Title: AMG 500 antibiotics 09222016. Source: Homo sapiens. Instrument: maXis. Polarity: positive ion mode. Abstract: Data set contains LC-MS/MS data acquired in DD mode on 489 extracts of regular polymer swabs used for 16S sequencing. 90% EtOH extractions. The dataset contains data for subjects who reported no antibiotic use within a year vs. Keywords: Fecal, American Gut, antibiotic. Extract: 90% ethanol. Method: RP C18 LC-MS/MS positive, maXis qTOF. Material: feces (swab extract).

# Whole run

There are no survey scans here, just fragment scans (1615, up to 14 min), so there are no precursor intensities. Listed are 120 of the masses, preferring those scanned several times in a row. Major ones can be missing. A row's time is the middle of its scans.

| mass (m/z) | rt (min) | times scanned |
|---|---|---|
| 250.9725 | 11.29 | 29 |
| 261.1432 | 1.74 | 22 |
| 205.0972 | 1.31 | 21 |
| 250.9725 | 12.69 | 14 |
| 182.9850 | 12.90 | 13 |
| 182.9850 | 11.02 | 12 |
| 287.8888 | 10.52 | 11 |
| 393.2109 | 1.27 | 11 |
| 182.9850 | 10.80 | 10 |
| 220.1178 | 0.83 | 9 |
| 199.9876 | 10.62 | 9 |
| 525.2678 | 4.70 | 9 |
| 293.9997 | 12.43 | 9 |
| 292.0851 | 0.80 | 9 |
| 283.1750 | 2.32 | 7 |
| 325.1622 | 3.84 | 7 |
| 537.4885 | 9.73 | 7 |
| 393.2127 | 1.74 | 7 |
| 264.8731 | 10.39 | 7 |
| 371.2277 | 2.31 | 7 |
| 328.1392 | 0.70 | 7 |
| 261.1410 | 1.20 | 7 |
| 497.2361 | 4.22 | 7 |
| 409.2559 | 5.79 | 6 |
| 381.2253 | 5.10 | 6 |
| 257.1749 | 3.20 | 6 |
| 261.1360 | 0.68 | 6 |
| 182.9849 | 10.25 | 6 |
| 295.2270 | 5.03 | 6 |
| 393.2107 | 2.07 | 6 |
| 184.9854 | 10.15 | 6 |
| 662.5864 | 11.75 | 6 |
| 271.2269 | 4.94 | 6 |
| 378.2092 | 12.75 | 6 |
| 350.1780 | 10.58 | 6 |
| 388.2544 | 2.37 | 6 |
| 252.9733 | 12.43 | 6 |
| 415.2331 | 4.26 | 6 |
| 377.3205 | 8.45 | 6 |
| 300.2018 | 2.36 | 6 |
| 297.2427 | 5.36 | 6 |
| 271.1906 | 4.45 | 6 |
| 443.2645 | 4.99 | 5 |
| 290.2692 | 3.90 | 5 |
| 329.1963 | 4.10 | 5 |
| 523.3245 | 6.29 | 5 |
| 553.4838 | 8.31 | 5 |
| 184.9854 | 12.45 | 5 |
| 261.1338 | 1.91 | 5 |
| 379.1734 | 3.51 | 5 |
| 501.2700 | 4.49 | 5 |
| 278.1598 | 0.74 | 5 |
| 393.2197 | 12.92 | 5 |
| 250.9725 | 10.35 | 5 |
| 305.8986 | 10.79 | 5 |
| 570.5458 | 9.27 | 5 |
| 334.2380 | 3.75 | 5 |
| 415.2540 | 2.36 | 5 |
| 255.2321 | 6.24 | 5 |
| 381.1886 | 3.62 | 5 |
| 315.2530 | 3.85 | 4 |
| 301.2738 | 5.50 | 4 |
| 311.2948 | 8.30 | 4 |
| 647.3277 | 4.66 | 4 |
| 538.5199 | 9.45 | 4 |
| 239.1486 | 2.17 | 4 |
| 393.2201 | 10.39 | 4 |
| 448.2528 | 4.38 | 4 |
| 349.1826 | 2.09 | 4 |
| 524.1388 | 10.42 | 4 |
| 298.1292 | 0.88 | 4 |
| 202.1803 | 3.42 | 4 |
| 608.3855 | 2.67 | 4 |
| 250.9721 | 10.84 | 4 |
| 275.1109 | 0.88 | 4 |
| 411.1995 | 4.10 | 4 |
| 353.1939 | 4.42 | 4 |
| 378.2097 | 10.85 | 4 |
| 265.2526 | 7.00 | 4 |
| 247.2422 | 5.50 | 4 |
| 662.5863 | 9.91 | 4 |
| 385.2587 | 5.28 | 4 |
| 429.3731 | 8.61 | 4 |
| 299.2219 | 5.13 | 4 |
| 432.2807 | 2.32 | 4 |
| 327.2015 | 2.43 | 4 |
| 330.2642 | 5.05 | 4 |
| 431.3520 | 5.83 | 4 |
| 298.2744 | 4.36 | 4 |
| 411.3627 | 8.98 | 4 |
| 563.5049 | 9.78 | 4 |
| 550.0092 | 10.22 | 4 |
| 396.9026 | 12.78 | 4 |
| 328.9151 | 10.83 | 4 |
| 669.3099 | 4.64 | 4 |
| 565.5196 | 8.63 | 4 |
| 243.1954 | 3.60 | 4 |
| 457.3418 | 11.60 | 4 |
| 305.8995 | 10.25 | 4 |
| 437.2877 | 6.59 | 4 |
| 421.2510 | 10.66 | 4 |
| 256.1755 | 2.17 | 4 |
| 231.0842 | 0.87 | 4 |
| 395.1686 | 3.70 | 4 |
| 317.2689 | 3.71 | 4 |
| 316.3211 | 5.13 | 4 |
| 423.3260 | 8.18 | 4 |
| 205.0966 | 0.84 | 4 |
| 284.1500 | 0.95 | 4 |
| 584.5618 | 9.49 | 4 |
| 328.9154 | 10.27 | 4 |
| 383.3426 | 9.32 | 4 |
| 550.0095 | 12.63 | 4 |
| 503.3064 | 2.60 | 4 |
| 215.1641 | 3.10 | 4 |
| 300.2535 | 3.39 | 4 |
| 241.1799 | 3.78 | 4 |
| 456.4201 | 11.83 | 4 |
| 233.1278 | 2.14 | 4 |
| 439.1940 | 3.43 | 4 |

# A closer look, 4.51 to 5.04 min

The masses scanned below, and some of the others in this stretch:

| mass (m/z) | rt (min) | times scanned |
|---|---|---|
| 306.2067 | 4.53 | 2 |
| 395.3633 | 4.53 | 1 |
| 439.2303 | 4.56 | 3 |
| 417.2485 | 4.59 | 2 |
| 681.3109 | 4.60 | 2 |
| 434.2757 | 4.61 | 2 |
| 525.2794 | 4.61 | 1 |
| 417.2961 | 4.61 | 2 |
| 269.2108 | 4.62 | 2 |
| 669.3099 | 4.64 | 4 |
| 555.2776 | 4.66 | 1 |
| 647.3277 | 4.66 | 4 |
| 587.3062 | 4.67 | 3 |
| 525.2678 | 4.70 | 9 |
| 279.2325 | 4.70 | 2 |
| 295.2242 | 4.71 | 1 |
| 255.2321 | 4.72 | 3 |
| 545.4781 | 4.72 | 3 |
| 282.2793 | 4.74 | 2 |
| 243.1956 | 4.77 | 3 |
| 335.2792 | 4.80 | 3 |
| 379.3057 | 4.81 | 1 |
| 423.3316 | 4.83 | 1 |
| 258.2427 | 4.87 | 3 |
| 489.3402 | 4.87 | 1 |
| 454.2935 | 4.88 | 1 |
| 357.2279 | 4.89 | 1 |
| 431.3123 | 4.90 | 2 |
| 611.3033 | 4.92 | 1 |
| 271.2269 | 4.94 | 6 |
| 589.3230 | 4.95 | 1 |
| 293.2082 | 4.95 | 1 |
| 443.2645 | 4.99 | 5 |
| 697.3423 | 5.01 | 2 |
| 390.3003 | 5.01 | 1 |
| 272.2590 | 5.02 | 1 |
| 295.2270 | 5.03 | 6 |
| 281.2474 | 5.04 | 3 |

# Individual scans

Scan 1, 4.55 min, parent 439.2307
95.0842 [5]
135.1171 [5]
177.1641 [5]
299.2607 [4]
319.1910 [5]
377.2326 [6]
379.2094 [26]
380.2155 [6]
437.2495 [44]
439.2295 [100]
Composition C21H36NaO8+; not identified further. This scan alone may not settle the call.

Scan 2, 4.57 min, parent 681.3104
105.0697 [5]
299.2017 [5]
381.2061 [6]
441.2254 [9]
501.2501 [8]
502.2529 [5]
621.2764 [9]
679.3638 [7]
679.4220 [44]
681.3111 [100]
Best ion formula, uncertain: C32H50NaO14+.

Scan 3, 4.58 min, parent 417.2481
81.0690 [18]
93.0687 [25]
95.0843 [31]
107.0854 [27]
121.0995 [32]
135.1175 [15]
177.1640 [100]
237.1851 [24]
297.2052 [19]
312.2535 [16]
Best ion formula, uncertain: C21H37O8+. Another ion of the same compound would help confirm this.
Fragment ions: 81.0690 C6H9+; 93.0687 C7H9+; 95.0843 C7H11+; 107.0854 C8H11+; 177.1640 C13H21+; 297.2052 C17H29O4+

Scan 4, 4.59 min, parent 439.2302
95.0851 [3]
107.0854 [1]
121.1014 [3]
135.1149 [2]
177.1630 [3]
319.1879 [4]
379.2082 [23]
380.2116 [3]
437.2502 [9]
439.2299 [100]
Ion C21H36NaO8+, likely [M+Na]+ of C21H36O8; structure open. Class: Carboxylic acids and derivatives.
Fragment ions: 95.0851 C7H11+; 107.0854 C8H11+; 121.1014 C9H13+; 177.1630 C13H21+; 319.1879 C17H28NaO4+; 379.2082 C19H32NaO6+; 439.2299 precursor

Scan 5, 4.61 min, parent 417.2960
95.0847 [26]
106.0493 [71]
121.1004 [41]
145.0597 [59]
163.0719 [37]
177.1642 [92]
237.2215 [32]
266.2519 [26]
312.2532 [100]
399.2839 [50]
Ion C21H41N2O6+, likely [M+H]+ of C21H40N2O6; structure open. Class: Carboxylic acids and derivatives.
Fragment ions: 95.0847 C7H11+; 106.0493 C3H8NO3+; 121.1004 C9H13+; 145.0597 C5H9N2O3+; 177.1642 C13H21+; 237.2215 C16H29O+; 312.2532 C18H34NO3+; 399.2839 C21H39N2O5+
Candidates for C21H40N2O6 [M+H]+, with the chance of each: CCCCCCCCCCCCCC(O)CC(=O)NCC(=O)NC(CO)C(=O)O (in silico): 11%; CC(C)CCCCCCCCCCC(O)CC(=O)NCC(=O)NC(CO)C(=O)O (in silico): 5%; none of these: 84%

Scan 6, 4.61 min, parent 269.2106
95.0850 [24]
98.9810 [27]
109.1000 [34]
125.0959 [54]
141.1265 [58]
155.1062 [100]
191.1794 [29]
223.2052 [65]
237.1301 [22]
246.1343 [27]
Best ion formula, uncertain: C16H29O3+.
Fragment ions: 95.0850 C7H11+; 109.1000 C8H13+; 125.0959 C8H13O+; 141.1265 C9H17O+; 155.1062 C9H15O2+; 191.1794 C14H23+; 223.2052 C15H27O+

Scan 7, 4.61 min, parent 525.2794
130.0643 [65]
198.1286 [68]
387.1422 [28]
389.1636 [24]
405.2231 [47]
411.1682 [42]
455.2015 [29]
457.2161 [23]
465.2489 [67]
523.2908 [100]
Precursor loses C5H8 to 457.2161. By mass alone: 130.0643 C9H8N+. Often a marker: 130.0643 (indole methylene); isomers are possible.

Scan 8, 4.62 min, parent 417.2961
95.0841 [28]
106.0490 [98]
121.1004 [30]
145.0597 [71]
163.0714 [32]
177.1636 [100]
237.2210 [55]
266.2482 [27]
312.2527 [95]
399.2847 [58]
Ion C21H41N2O6+, likely [M+H]+ of C21H40N2O6; structure open. Class: Carboxylic acids and derivatives.
Fragment ions: 106.0490 C3H8NO3+; 121.1004 C9H13+; 145.0597 C5H9N2O3+; 163.0714 C5H11N2O4+; 177.1636 C13H21+; 237.2210 C16H29O+; 312.2527 C18H34NO3+; 399.2847 C21H39N2O5+
Candidates for C21H40N2O6 [M+H]+, with the chance of each: CCCCCCCCCCCCCC(O)CC(=O)NCC(=O)NC(CO)C(=O)O (in silico): 11%; CC(C)CCCCCCCCCCC(O)CC(=O)NCC(=O)NC(CO)C(=O)O (in silico): 5%; none of these: 84%

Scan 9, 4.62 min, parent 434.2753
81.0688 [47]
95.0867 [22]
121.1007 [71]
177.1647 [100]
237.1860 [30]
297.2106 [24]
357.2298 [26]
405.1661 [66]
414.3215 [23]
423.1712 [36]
Comes out with scan 4, and together they fit one molecule, C21H36O8, as [M+Na]+ there and [M+NH4]+ here. So this ion is probably C21H40NO8+.

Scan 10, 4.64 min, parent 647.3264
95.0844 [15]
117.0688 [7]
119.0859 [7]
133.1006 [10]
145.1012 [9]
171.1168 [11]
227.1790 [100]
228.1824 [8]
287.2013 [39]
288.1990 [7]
Best ion formula, uncertain: C31H51O14+. Another ion of the same compound would help confirm this.
Fragment ions: 95.0844 C7H11+; 117.0688 C9H9+; 119.0859 C9H11+; 133.1006 C10H13+; 145.1012 C11H13+; 171.1168 C13H15+; 227.1790 C17H23+

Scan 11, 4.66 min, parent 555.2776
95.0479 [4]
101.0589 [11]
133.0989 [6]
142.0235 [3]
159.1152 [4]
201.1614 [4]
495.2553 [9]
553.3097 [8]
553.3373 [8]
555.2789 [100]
Best ion formula, uncertain: C26H44NaO11+.

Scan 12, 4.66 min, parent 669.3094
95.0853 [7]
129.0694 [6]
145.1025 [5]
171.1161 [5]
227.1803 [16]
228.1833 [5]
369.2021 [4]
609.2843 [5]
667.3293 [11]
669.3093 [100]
Best ion formula, uncertain: C31H50NaO14+. This scan alone may not settle the call.
Fragment ions: 95.0853 C7H11+; 129.0694 C10H9+; 171.1161 C13H15+; 369.2021 C21H30NaO4+; 609.2843 C29H46NaO12+; 669.3093 precursor

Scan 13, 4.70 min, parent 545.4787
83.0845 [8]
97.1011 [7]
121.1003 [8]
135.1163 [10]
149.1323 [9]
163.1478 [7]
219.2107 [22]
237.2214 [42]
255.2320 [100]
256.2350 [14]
Composition C32H65O6+; not identified further. Class: Fatty Acyls.
Fragment ions: 83.0845 C6H11+; 97.1011 C7H13+; 121.1003 C9H13+; 135.1163 C10H15+; 149.1323 C11H17+; 163.1478 C12H19+; 219.2107 C16H27+; 237.2214 C16H29O+; 255.2320 C16H31O2+

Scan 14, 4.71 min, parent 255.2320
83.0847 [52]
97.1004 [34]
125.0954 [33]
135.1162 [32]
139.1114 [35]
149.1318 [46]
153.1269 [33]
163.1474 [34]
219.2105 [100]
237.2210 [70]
Composition C16H31O2+; not identified further.
Fragment ions: 83.0847 C6H11+; 97.1004 C7H13+; 125.0954 C8H13O+; 135.1162 C10H15+; 139.1114 C9H15O+; 153.1269 C10H17O+; 219.2105 C16H27+; 237.2210 C16H29O+

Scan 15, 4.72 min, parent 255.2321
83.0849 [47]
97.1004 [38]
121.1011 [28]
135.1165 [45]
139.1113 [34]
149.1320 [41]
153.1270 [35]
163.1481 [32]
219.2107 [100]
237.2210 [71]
Composition C16H31O2+; not identified further.
Fragment ions: 83.0849 C6H11+; 97.1004 C7H13+; 121.1011 C9H13+; 135.1165 C10H15+; 139.1113 C9H15O+; 153.1270 C10H17O+; 219.2107 C16H27+; 237.2210 C16H29O+

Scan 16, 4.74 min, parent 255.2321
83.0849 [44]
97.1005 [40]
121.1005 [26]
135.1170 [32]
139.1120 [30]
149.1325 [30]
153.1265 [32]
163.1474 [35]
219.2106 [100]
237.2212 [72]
Composition C16H31O2+; not identified further.
Fragment ions: 83.0849 C6H11+; 97.1005 C7H13+; 121.1005 C9H13+; 135.1170 C10H15+; 139.1120 C9H15O+; 153.1265 C10H17O+; 219.2106 C16H27+; 237.2212 C16H29O+

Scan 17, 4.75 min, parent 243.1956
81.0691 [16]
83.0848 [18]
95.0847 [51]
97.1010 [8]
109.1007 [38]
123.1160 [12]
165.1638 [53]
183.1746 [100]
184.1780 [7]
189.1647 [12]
Composition C14H27O3+; not identified further.
Fragment ions: 81.0691 C6H9+; 83.0848 C6H11+; 95.0847 C7H11+; 97.1010 C7H13+; 109.1007 C8H13+; 123.1160 C9H15+; 165.1638 C12H21+; 183.1746 C12H23O+
Candidates for C14H26O3 [M+H]+, with the chance of each: [(Z)-12-hydroxydodec-9-enyl] acetate, CC(=O)OCCCCCCCCC=CCCO: 15%; none of these: 85%

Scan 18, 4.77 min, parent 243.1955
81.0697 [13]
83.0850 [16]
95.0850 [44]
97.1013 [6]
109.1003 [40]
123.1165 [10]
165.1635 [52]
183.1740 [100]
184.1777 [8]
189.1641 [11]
Composition C14H27O3+; not identified further.
Fragment ions: 81.0697 C6H9+; 83.0850 C6H11+; 95.0850 C7H11+; 97.1013 C7H13+; 109.1003 C8H13+; 123.1165 C9H15+; 165.1635 C12H21+; 183.1740 C12H23O+; 189.1641 C14H21+
Candidates for C14H26O3 [M+H]+, with the chance of each: [(Z)-12-hydroxydodec-9-enyl] acetate, CC(=O)OCCCCCCCCC=CCCO: 15%; none of these: 85%

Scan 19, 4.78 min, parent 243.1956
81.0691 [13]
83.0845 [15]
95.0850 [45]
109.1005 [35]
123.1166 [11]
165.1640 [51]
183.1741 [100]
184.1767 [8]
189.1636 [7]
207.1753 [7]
Composition C14H27O3+; not identified further.
Fragment ions: 81.0691 C6H9+; 83.0845 C6H11+; 95.0850 C7H11+; 109.1005 C8H13+; 123.1166 C9H15+; 165.1640 C12H21+; 183.1741 C12H23O+; 189.1636 C14H21+
Candidates for C14H26O3 [M+H]+, with the chance of each: [(Z)-12-hydroxydodec-9-enyl] acetate, CC(=O)OCCCCCCCCC=CCCO: 15%; none of these: 85%

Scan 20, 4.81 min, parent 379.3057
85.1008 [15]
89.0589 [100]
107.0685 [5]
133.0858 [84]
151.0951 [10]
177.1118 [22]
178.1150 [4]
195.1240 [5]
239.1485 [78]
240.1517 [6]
Ion C20H43O6+, likely [M+H]+ of C20H42O6; structure open. Class: Organooxygen compounds.
Fragment ions: 85.1008 C6H13+; 89.0589 C4H9O2+; 133.0858 C6H13O3+; 151.0951 C6H15O4+; 177.1118 C8H17O4+; 239.1485 C10H23O6+
Candidates for C20H42O6 [M+H]+, with the chance of each: 2-[2-[2-[2-(2-decoxyethoxy)ethoxy]ethoxy]ethoxy]ethanol, CCCCCCCCCCOCCOCCOCCOCCOCCO: 43%; CCCCCCCCC(C)OCCOCCOCCOCCOCCO: 17%; CCCCCCC(C)CCOCCOCCOCCOCCOCCO: 4%; none of these: 36%

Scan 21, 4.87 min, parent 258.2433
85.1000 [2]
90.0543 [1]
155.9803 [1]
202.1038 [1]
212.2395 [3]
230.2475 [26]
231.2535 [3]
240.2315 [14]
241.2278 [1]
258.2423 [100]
Best ion formula, uncertain: C15H32NO2+. This scan alone may not settle the call.
Fragment ions: 85.1000 C6H13+; 230.2475 C14H32NO+; 240.2315 C15H30NO+; 258.2423 precursor

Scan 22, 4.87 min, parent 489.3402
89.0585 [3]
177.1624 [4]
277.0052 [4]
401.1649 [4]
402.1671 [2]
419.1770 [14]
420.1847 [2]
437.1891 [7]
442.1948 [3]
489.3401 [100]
Composition C24H50NaO8+; not identified further. Another ion of the same compound would help confirm this.

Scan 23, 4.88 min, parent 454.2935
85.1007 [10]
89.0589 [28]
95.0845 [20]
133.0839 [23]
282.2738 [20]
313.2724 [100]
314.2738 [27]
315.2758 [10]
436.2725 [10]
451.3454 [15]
Fragments are those of a lysophosphatidylethanolamine. Mass fits LPE 16:0, C21H44NO7P, as [M+H]+. The spectrum gives chain length, not branching or attachment site.
Fragment ions: 85.1007 C6H13+; 89.0589 C4H9O2+; 95.0845 C7H11+; 313.2724 C19H37O3+

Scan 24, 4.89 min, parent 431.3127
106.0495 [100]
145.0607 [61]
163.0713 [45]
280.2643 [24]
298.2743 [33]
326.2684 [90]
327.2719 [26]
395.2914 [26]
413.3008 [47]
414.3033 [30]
Ion C22H43N2O6+, likely [M+H]+ of C22H42N2O6; structure open. Class: Carboxylic acids and derivatives.
Fragment ions: 106.0495 C3H8NO3+; 145.0607 C5H9N2O3+; 163.0713 C5H11N2O4+; 326.2684 C19H36NO3+; 413.3008 C22H41N2O5+
Candidates for C22H42N2O6 [M+H]+, with the chance of each: N-3-hydroxy-13-methyl-hexadecanoyl glycyl-serine, CC(C)CCCCCCCCCCCC(O)CC(=O)NCC(=O)NC(CO)C(=O)O: 46%; CCCCCCCCCCCCCCC(O)CC(=O)NCC(=O)NC(CO)C(=O)O (in silico): 4%; none of these: 50%

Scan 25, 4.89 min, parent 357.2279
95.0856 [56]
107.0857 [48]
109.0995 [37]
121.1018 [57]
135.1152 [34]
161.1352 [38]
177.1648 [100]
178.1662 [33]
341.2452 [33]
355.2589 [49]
Best ion formula, uncertain: C19H33O6+.

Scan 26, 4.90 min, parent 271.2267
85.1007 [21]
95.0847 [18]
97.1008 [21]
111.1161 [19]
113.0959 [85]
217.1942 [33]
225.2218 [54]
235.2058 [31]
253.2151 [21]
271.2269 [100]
Ion C16H31O3+, likely [M+H]+ of C16H30O3; structure open.
Fragment ions: 85.1007 C6H13+; 95.0847 C7H11+; 97.1008 C7H13+; 111.1161 C8H15+; 113.0959 C7H13O+; 217.1942 C16H25+; 235.2058 C16H27O+; 253.2151 C16H29O2+; 271.2269 precursor
Candidates for C16H30O3 [M+H]+, with the chance of each: 10-keto palmitic acid, CCCCCCC(=O)CCCCCCCCC(=O)O: 27%; none of these: 73%

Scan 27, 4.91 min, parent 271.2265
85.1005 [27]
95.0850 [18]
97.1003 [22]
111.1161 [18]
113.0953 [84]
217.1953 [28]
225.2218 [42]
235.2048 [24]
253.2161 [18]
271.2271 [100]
Ion C16H31O3+, likely [M+H]+ of C16H30O3; structure open.
Fragment ions: 85.1005 C6H13+; 95.0850 C7H11+; 97.1003 C7H13+; 111.1161 C8H15+; 113.0953 C7H13O+; 217.1953 C16H25+; 235.2048 C16H27O+; 253.2161 C16H29O2+; 271.2271 precursor
Candidates for C16H30O3 [M+H]+, with the chance of each: 10-keto palmitic acid, CCCCCCC(=O)CCCCCCCCC(=O)O: 27%; none of these: 73%

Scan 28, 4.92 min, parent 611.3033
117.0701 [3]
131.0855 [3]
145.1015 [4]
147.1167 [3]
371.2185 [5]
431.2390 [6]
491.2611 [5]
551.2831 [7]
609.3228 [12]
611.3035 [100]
Precursor loses C6H12O6 to 431.2390. By mass alone: 147.1167 C11H15+, 131.0855 C10H11+.

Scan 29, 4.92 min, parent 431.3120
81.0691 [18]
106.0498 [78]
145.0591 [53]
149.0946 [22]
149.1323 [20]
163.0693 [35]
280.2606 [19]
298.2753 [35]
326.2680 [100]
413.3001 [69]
Precursor loses H2O to 413.3001. Ranked ion formulas (unconfirmed): C22H43N2O6+, score 0.88. The first would be C22H42N2O6 as [M+H]+. Assuming C22H43N2O6+: peaks explained: 413.3001 C22H41N2O5+, 326.2680 C19H36NO3+, 149.1323 C11H17+, 106.0498 C3H8NO3+, 81.0691 C6H9+.

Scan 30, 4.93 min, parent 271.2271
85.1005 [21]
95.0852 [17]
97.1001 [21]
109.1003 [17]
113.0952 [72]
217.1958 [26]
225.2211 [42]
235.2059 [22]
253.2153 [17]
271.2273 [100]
Ion C16H31O3+, likely [M+H]+ of C16H30O3; structure open.
Fragment ions: 85.1005 C6H13+; 95.0852 C7H11+; 97.1001 C7H13+; 109.1003 C8H13+; 113.0952 C7H13O+; 225.2211 C15H29O+; 253.2153 C16H29O2+; 271.2273 precursor
Candidates for C16H30O3 [M+H]+, with the chance of each: 10-keto palmitic acid, CCCCCCC(=O)CCCCCCCCC(=O)O: 27%; none of these: 73%

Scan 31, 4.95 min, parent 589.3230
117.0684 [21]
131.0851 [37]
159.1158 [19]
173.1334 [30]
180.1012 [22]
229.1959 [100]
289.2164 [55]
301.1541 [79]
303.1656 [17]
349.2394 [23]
By mass alone: 159.1158 C12H15+, 131.0851 C10H11+.

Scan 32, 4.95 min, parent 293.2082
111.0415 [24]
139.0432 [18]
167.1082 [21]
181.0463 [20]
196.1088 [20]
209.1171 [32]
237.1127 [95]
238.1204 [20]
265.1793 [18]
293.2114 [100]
Elutes with scan 26, and together they fit one molecule, C16H30O3, as [M+H]+ there and [M+Na]+ here. From this scan alone: Unknown.

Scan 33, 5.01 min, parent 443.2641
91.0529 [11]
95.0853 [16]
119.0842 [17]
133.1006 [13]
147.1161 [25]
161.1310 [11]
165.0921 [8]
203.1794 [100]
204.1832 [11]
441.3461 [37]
Best ion formula, uncertain: C23H39O8+.
Fragment ions: 91.0529 C7H7+; 95.0853 C7H11+; 119.0842 C9H11+; 133.1006 C10H13+; 147.1161 C11H15+; 161.1310 C12H17+; 203.1794 C15H23+
Candidates for C23H38O8 [M+H]+, with the chance of each: Cochliobolin E, CC(=O)OCC1C2C(COC3OC(CO)C(O)C(O)C3O)=C(C)C1(C)CCC2C(C)C: 11%; none of these: 89%

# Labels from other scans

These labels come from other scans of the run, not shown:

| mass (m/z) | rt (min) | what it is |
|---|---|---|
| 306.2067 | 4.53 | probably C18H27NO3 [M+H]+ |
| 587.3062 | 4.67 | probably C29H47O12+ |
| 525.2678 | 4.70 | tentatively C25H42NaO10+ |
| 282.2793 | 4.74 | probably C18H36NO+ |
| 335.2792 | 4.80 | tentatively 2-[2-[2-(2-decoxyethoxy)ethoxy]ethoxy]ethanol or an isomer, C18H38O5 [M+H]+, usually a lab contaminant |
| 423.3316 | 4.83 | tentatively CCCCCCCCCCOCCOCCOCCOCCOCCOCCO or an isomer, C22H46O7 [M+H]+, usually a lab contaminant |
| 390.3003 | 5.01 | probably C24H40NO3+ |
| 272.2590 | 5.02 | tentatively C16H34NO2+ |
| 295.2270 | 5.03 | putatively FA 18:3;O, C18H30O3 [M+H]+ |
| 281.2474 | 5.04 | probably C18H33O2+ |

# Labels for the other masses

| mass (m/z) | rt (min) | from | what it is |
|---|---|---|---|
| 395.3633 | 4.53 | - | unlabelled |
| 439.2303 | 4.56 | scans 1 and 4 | probably C21H36O8 [M+Na]+ |
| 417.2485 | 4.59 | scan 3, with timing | probably [M+H]+ of the molecule that gives 439.2303 (C21H36O8) |
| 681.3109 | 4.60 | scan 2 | tentatively C32H50NaO14+ |
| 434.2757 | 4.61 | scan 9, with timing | probably [M+NH4]+ of the molecule that gives 439.2303 (C21H36O8) |
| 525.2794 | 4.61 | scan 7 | unlabelled |
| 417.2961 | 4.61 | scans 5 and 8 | probably C21H40N2O6 [M+H]+ |
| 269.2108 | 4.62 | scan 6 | tentatively C16H29O3+ |
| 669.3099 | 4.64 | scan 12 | tentatively C31H50NaO14+ |
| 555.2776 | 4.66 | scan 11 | tentatively C26H44NaO11+ |
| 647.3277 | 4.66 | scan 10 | tentatively C31H51O14+ |
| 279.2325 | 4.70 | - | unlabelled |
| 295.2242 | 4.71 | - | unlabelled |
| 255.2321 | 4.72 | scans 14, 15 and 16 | C16H31O2+ |
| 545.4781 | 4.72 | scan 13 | C32H65O6+ |
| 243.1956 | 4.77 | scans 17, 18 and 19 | C14H27O3+ |
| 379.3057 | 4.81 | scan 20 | probably C20H42O6 [M+H]+ |
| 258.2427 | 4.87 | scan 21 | tentatively C15H32NO2+ |
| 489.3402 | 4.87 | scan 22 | probably C24H50NaO8+ |
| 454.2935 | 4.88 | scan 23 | LPE 16:0, C21H44NO7P [M+H]+ |
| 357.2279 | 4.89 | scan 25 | tentatively C19H33O6+ |
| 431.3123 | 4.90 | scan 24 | probably C22H42N2O6 [M+H]+ |
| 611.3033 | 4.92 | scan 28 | unlabelled |
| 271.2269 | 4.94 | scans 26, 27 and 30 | probably C16H30O3 [M+H]+ |
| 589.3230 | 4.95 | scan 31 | unlabelled |
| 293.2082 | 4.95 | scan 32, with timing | probably [M+Na]+ of the molecule that gives 271.2269 (C16H30O3) |
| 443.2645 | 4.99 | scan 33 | tentatively C23H39O8+ |
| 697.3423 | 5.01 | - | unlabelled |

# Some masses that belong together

- At 4.56 min, 3 masses probably come from one molecule, C21H36O8: 439.2303 [M+Na]+, 417.2485 [M+H]+ and 434.2757 [M+NH4]+.
- At 4.94 min, 2 masses probably come from one molecule, C16H30O3: 271.2269 [M+H]+ and 293.2082 [M+Na]+.